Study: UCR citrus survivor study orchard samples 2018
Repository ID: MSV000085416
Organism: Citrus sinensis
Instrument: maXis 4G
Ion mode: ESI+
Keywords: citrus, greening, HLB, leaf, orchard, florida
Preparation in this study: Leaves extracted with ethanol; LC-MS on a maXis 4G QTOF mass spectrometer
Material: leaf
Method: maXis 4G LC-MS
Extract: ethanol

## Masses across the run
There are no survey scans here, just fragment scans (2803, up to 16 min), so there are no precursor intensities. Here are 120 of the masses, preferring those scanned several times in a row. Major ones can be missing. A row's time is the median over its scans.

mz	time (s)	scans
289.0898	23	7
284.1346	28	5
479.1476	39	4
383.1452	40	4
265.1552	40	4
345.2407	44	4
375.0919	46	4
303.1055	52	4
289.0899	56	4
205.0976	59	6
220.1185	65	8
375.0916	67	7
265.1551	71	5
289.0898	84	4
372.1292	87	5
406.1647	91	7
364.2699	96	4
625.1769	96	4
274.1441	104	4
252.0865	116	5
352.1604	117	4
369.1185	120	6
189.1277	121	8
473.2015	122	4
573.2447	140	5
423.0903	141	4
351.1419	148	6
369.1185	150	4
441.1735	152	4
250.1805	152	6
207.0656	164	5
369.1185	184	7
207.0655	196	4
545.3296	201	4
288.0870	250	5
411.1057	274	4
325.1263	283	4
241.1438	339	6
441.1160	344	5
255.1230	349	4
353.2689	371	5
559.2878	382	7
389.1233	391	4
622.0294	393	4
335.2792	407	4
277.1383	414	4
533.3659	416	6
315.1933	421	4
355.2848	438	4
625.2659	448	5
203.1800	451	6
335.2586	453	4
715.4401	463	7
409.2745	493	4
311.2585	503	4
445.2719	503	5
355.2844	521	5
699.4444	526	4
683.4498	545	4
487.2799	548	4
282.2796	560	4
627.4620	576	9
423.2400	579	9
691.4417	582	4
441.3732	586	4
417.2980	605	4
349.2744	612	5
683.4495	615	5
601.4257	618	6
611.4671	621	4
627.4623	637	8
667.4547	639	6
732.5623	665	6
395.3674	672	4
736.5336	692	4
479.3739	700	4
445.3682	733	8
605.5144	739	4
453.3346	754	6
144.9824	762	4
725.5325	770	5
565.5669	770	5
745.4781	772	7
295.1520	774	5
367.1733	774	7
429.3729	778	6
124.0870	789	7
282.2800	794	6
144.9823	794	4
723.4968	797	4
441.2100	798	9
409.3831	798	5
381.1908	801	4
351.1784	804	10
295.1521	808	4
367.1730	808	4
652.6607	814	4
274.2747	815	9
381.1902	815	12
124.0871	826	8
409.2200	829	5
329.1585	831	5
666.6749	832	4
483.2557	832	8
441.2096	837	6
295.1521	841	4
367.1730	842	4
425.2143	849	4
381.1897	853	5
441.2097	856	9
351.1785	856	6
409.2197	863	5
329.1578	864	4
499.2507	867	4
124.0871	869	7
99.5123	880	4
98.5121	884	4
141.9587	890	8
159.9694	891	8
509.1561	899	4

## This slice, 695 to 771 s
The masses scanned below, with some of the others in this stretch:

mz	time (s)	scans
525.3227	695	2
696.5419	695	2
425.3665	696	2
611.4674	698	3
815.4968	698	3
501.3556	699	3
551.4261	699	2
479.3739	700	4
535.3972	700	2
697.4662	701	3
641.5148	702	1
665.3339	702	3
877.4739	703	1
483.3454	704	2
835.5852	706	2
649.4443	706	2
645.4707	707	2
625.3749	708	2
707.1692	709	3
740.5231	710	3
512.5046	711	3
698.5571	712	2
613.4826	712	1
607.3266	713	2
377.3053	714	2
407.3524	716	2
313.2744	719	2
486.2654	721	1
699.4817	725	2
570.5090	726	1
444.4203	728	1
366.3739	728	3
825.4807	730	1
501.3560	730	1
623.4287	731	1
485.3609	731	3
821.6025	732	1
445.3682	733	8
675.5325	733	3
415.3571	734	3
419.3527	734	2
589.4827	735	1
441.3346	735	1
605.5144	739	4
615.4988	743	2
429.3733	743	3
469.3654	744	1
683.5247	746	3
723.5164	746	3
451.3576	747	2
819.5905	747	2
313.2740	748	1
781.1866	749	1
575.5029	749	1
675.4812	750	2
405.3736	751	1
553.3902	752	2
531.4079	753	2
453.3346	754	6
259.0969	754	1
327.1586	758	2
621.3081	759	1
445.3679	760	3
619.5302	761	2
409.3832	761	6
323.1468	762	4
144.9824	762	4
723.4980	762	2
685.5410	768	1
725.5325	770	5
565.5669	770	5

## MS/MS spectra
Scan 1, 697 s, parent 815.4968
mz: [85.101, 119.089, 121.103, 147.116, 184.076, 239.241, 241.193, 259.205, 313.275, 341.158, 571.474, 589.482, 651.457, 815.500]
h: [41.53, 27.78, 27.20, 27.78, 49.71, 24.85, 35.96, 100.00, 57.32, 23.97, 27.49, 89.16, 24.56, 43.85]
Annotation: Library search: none. Formula: undetermined. By mass alone: 85.101 C6H13+.

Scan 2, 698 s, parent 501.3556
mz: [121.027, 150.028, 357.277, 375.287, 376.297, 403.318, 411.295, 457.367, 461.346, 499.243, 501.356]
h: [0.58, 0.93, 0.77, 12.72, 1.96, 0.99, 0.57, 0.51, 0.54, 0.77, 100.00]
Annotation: Likely formula C29H50O5 ([M+Na]+, ion C29H50NaO5+). This ion alone may not settle the call. Estimated probability 0.73.
Peaks: 121.027 C5H6NaO2+; 357.277 C22H38NaO2+ (loss of C7H12O3); 375.287 C22H40NaO3+ (loss of C7H10O2); 403.318 C24H44NaO3+ (loss of C5H6O2); 457.367 C28H50NaO3+ (loss of CO2); 501.356 C29H50NaO5+ (precursor)

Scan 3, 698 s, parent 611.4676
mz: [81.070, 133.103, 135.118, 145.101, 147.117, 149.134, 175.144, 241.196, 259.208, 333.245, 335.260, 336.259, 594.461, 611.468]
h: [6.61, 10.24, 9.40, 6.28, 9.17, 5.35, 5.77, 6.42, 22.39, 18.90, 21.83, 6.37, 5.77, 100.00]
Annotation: The ion is C39H63O5+. A better scan would help confirm this.

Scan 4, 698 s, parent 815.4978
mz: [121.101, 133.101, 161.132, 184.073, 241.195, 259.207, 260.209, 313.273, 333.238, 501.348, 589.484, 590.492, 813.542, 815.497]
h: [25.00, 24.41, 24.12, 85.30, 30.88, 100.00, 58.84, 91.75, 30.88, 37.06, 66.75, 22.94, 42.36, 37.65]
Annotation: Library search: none. Formula: undetermined. By mass alone: 133.101 C10H13+.

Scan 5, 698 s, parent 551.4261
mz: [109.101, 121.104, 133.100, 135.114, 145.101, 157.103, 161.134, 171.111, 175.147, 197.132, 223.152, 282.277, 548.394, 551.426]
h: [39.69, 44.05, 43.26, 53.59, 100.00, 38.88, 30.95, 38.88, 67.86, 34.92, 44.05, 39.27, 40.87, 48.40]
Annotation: The ion is C40H55O+.

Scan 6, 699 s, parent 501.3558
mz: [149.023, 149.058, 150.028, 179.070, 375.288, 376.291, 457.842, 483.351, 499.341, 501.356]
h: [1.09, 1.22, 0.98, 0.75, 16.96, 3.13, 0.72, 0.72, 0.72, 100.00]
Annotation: Tentative composition C29H50NaO5+. This ion alone may not settle the call. Estimated probability 0.80.
Peaks: 149.023 C8H5O3+; 149.058 C7H10NaO2+; 179.070 C10H11O3+; 375.288 C22H40NaO3+ (loss of C7H10O2); 501.356 C29H50NaO5+ (precursor)

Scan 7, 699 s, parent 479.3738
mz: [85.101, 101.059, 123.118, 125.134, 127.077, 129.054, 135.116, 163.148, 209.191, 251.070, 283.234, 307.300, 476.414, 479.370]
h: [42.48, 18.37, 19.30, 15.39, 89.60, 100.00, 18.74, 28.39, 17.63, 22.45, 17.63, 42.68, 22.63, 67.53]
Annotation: Elutes with scan 2, and the two masses fit one molecule, C29H50O5, as [M+Na]+ there and [M+H]+ here. Going by this scan only: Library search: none. Formula: undetermined. By mass alone: 163.148 C12H19+, 85.101 C6H13+.

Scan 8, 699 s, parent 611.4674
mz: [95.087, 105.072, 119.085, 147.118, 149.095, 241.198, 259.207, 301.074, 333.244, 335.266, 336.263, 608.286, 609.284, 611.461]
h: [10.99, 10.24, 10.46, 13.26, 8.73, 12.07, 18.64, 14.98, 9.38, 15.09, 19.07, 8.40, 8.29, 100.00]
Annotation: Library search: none. Formula: undetermined.

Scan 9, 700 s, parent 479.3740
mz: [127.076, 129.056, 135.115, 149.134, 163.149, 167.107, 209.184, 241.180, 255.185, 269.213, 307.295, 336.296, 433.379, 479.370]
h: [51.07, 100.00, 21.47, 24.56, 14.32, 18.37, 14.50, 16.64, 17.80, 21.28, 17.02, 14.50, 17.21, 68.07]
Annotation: Appears at about the same time as scan 2, and the two masses fit one molecule, C29H50O5, as [M+Na]+ there and [M+H]+ here. Going by this scan only: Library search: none. Formula: undetermined. By mass alone: 167.107 C10H15O2+.

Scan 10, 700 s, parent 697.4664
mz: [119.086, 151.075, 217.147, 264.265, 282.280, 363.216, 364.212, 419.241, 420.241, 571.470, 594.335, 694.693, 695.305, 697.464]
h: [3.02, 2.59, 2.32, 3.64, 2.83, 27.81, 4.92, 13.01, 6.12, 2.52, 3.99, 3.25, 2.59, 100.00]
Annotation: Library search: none. Formula: undetermined. By mass alone: 119.086 C9H11+.

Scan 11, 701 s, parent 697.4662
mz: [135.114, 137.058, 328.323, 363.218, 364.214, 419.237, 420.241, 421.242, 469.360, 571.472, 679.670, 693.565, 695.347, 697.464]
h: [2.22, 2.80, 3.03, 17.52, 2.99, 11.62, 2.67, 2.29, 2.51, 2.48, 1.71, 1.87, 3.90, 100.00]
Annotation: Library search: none. Formula: undetermined.

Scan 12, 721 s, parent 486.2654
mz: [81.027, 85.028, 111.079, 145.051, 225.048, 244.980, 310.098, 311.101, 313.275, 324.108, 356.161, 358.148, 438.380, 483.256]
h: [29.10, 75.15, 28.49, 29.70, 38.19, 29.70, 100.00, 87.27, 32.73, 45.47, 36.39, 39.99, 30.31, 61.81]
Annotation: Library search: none. Formula: undetermined. By mass alone: 145.051 C7H5N4+, 85.028 C4H5O2+.

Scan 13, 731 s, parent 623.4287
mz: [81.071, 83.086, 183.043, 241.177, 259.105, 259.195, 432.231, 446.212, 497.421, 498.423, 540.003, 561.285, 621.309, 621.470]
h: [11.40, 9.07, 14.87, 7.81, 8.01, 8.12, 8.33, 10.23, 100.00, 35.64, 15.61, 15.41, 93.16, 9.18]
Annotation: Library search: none. Formula: undetermined. By mass alone: 83.086 C6H11+.

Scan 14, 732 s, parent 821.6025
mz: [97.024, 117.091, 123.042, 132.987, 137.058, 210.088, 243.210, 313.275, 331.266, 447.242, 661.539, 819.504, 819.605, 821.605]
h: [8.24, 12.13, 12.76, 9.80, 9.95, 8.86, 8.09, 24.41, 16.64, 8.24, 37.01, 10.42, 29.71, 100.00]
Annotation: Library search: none. Formula: undetermined. By mass alone: 117.091 C6H13O2+.

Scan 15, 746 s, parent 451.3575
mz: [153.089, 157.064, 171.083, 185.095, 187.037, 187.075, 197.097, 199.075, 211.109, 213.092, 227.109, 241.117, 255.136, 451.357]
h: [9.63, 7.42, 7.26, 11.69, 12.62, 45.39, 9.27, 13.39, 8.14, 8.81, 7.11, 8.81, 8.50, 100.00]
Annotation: Likely formula C31H46O2 ([M+H]+, ion C31H47O2+). A better scan would help confirm this. Estimated probability 0.71.
Peaks: 157.064 C11H9O+; 187.075 C12H11O2+; 197.097 C14H13O+; 199.075 C13H11O2+; 213.092 C14H13O2+; 451.357 C31H47O2+ (precursor)
Possible structures for C31H46O2 [M+H]+ (probability): 0.17 Phylloquinone, CC(=CCC1=C(C)C(=O)c2ccccc2C1=O)CCCC(C)CCCC(C)CCCC(C)C; 0.11 Cc1c2c(c3ccccc3c1O)OC(C)(CCCC(C)CCCC(C)CCCC(C)C)C=C2; 0.07 CC(=CCCC1=CC(=O)c2ccccc2C1=O)CCCC(C)CCCC(C)CCCC(C)C; 0.06 CC(C=Cc1c(C)c(O)c2ccccc2c1O)=CCCC(C)CCCC(C)CCCC(C)C; 0.03 CC(=CCC1=C(C)C(=O)c2ccccc2C1=O)CCCCC(C)CCCC(C)CCC(C)C; 0.56 something else

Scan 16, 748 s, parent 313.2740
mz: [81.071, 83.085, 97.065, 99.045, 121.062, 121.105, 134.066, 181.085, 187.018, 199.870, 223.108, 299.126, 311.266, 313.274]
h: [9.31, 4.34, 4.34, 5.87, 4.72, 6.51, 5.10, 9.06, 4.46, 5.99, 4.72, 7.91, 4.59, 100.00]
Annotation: Tentative composition C19H37O3+.

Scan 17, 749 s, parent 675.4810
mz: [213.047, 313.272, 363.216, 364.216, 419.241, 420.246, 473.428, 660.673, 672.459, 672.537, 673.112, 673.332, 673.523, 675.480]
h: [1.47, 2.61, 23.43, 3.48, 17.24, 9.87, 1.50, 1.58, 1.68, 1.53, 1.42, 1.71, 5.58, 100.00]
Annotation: Tentative composition C38H68NaO8+. A better scan would help confirm this. Estimated probability 0.81.
Peaks: 419.241 C22H36NaO6+; 675.480 C38H68NaO8+ (precursor)
Possible structures for C38H68O8 [M+Na]+ (probability): 0.27 CCCCCCCCCCCCCCCC(=O)OCC(O)C1OC(=O)C(OC(=O)CCCCCCCCCCCCCCC)=C1O; 0.14 CCCCCCCCCCCCCCCC(=O)OCC(OC(=O)CCCCCCCCCCCCCCC)C1OC(=O)C(O)=C1O; 0.07 CCCCCCCCCCCCCCCC(=O)OC1=C(O)C(=O)OC1C(CO)OC(=O)CCCCCCCCCCCCCCC; 0.52 something else

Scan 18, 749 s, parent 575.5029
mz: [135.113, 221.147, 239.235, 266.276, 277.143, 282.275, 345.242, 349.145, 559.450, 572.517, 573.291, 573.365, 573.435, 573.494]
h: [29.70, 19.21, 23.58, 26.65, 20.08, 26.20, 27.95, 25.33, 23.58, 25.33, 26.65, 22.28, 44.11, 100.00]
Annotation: Tentative composition C37H67O4+. A better scan would help confirm this.

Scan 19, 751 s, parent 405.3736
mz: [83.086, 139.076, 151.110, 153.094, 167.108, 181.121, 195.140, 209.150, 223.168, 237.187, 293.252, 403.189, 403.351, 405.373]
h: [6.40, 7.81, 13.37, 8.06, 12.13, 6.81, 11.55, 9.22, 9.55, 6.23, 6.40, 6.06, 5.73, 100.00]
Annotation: Tentative composition C27H49O2+. A better scan would help confirm this.

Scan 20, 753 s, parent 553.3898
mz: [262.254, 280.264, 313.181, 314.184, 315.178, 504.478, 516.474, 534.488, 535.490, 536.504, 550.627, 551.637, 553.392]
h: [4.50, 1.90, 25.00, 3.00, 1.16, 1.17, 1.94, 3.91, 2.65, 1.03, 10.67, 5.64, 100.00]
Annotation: The ion is C30H58NaO5S+. This ion alone may not settle the call.

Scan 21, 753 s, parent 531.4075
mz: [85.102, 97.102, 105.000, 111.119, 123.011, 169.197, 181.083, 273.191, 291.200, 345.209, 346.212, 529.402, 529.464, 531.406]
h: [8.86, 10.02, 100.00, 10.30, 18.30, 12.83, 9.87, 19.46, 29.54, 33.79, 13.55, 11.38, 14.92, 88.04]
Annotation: Likely formula C30H58O5S ([M+H]+, ion C30H59O5S+). A better scan would help confirm this. Estimated probability 0.74.
Peaks: 85.102 C6H13+; 97.102 C7H13+; 105.000 C3H5O2S+; 123.011 C3H7O3S+; 291.200 C15H31O3S+; 345.209 C18H33O4S+ (loss of C12H26O); 531.406 C30H59O5S+ (precursor)
Possible structures for C30H58O5S [M+H]+ (probability): 0.19 Didodecyl 3,3'-sulphinylbispropionate, CCCCCCCCCCCCOC(=O)CC[S+]([O-])CCC(=O)OCCCCCCCCCCCC; 0.10 CCCCCCCCCCCCOC(=O)CCSCCC(=O)OCCCCCCC(O)CCCCC; 0.71 something else

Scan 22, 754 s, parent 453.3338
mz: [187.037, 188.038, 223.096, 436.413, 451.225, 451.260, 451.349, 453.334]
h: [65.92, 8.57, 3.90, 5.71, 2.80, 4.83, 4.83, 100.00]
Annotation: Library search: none. Candidate ion formulas, none certain: C23H50O6P+, score 0.13.

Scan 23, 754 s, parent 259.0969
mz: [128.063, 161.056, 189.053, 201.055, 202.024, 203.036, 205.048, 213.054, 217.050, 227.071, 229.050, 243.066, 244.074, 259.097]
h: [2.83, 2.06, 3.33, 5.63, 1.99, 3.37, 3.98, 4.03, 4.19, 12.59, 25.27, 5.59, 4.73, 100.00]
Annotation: Likely formula C15H14O4 ([M+H]+, ion C15H15O4+). Estimated probability 0.88.
Peaks: 201.055 C12H9O3+ (loss of C3H6O); 217.050 C12H9O4+ (loss of C3H6); 227.071 C14H11O3+ (loss of CH4O); 229.050 C13H9O4+ (loss of C2H6); 243.066 C14H11O4+ (loss of CH4); 244.074 C14H12O4+•; 259.097 C15H15O4+ (precursor)
Possible structures for C15H14O4 [M+H]+ (probability): 0.24 Xanthoxyletin, COc1c2c(cc3oc(=O)ccc13)OC(C)(C)C=C2; 0.07 5-Methoxyseselin, COc1cc2c(c3oc(=O)ccc13)C=CC(C)(C)O2; 0.69 something else

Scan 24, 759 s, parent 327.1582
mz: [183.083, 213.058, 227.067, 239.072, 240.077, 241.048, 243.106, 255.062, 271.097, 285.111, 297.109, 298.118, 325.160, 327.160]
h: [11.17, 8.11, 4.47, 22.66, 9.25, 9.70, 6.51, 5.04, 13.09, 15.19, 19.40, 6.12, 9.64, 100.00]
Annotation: The ion is C20H23O4+. A better scan would help confirm this.

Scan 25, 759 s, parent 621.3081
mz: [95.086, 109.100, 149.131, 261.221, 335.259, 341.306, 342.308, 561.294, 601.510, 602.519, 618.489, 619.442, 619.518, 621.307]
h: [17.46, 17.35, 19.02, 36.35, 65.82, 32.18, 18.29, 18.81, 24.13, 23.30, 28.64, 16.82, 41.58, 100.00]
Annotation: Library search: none. Formula: undetermined. By mass alone: 95.086 C7H11+.

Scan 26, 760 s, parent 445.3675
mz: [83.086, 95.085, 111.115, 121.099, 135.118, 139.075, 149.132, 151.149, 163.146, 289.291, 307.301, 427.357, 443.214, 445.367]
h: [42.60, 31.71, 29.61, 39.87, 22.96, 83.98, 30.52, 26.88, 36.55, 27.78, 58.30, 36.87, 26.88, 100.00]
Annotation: Tentative composition C29H49O3+.

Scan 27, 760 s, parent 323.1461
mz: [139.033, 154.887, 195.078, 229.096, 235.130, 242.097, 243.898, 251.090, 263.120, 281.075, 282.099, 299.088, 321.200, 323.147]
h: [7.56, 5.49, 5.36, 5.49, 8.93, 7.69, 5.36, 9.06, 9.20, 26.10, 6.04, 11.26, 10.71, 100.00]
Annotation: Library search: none. Formula: undetermined.

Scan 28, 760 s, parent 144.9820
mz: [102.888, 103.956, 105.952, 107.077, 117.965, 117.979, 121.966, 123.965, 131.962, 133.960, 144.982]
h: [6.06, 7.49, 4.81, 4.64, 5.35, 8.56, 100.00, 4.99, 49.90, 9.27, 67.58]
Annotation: Reads as inorganic or metal-containing ion. Estimated probability 0.80.

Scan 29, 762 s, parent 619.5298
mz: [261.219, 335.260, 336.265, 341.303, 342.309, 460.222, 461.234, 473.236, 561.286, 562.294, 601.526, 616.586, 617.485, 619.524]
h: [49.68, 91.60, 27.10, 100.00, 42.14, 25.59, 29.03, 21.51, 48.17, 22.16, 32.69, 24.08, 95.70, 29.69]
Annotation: Tentative composition C39H71O5+. Much of the strong signal is not assigned to this ion.

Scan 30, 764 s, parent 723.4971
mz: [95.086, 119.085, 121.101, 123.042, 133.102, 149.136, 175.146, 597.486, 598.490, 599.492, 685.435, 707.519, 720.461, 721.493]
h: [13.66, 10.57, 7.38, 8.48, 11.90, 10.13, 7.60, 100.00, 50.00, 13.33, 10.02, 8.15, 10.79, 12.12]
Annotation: Likely formula C41H71O8P ([M+H]+, ion C41H72O8P+).

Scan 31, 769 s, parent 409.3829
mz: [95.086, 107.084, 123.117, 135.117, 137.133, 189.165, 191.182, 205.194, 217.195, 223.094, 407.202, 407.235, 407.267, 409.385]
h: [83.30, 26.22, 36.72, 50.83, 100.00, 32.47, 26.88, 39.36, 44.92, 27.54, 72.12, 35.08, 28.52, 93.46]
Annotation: Tentative composition C30H49+.

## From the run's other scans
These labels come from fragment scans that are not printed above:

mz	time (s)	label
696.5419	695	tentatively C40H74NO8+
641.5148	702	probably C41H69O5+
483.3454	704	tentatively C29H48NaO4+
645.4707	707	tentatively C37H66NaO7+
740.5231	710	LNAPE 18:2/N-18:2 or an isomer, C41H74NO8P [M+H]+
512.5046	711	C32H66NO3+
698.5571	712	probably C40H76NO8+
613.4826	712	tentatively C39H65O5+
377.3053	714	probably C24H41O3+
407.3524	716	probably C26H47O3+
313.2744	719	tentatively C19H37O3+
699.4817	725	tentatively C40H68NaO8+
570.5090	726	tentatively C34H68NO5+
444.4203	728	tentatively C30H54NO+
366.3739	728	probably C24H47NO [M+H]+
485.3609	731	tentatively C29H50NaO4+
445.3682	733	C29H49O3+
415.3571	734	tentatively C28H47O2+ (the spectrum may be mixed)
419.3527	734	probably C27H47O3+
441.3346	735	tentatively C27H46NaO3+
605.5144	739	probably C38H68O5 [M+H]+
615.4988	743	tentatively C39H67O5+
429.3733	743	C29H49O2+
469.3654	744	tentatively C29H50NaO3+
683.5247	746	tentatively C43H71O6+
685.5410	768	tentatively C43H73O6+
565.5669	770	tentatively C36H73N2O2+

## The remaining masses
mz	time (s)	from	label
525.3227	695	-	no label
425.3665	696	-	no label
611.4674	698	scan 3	probably C39H63O5+
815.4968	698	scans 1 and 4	no label
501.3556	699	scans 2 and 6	probably C29H50O5 [M+Na]+
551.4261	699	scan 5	probably C40H55O+
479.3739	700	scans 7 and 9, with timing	probably [M+H]+ of the molecule that gives 501.3556 (C29H50O5)
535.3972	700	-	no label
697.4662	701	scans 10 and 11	no label
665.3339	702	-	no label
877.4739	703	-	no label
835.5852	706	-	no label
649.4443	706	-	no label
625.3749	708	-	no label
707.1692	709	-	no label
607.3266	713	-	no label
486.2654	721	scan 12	no label
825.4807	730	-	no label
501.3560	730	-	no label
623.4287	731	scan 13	no label
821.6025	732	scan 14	no label
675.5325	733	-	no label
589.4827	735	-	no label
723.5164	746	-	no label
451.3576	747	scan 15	probably C31H46O2 [M+H]+
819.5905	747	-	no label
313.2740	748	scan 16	tentatively C19H37O3+
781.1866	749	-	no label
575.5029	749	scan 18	tentatively C37H67O4+
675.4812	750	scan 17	tentatively C38H68NaO8+
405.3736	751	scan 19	tentatively C27H49O2+
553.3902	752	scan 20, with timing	probably [M+Na]+ of the molecule that gives 531.4079 (C30H58O5S)
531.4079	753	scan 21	probably C30H58O5S [M+H]+
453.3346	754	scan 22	no label
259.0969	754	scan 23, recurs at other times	probably C15H14O4 [M+H]+ (perhaps background, or a peak's tail)
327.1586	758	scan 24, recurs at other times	probably C20H23O4+ (perhaps background, or a peak's tail)
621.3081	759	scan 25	no label
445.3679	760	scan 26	tentatively C29H49O3+
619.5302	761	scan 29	tentatively C39H71O5+ (the spectrum may be mixed)
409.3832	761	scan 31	tentatively C30H49+
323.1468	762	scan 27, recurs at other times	no label (perhaps background, or a peak's tail)
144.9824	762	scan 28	probably an inorganic or metal-containing ion
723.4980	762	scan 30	probably C41H71O8P [M+H]+
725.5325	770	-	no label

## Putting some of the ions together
- At 699 s, 2 masses probably come from one molecule, C29H50O5: 501.3556 [M+Na]+ and 479.3739 [M+H]+.
- At 753 s, 2 masses probably come from one molecule, C30H58O5S: 531.4079 [M+H]+ and 553.3902 [M+Na]+.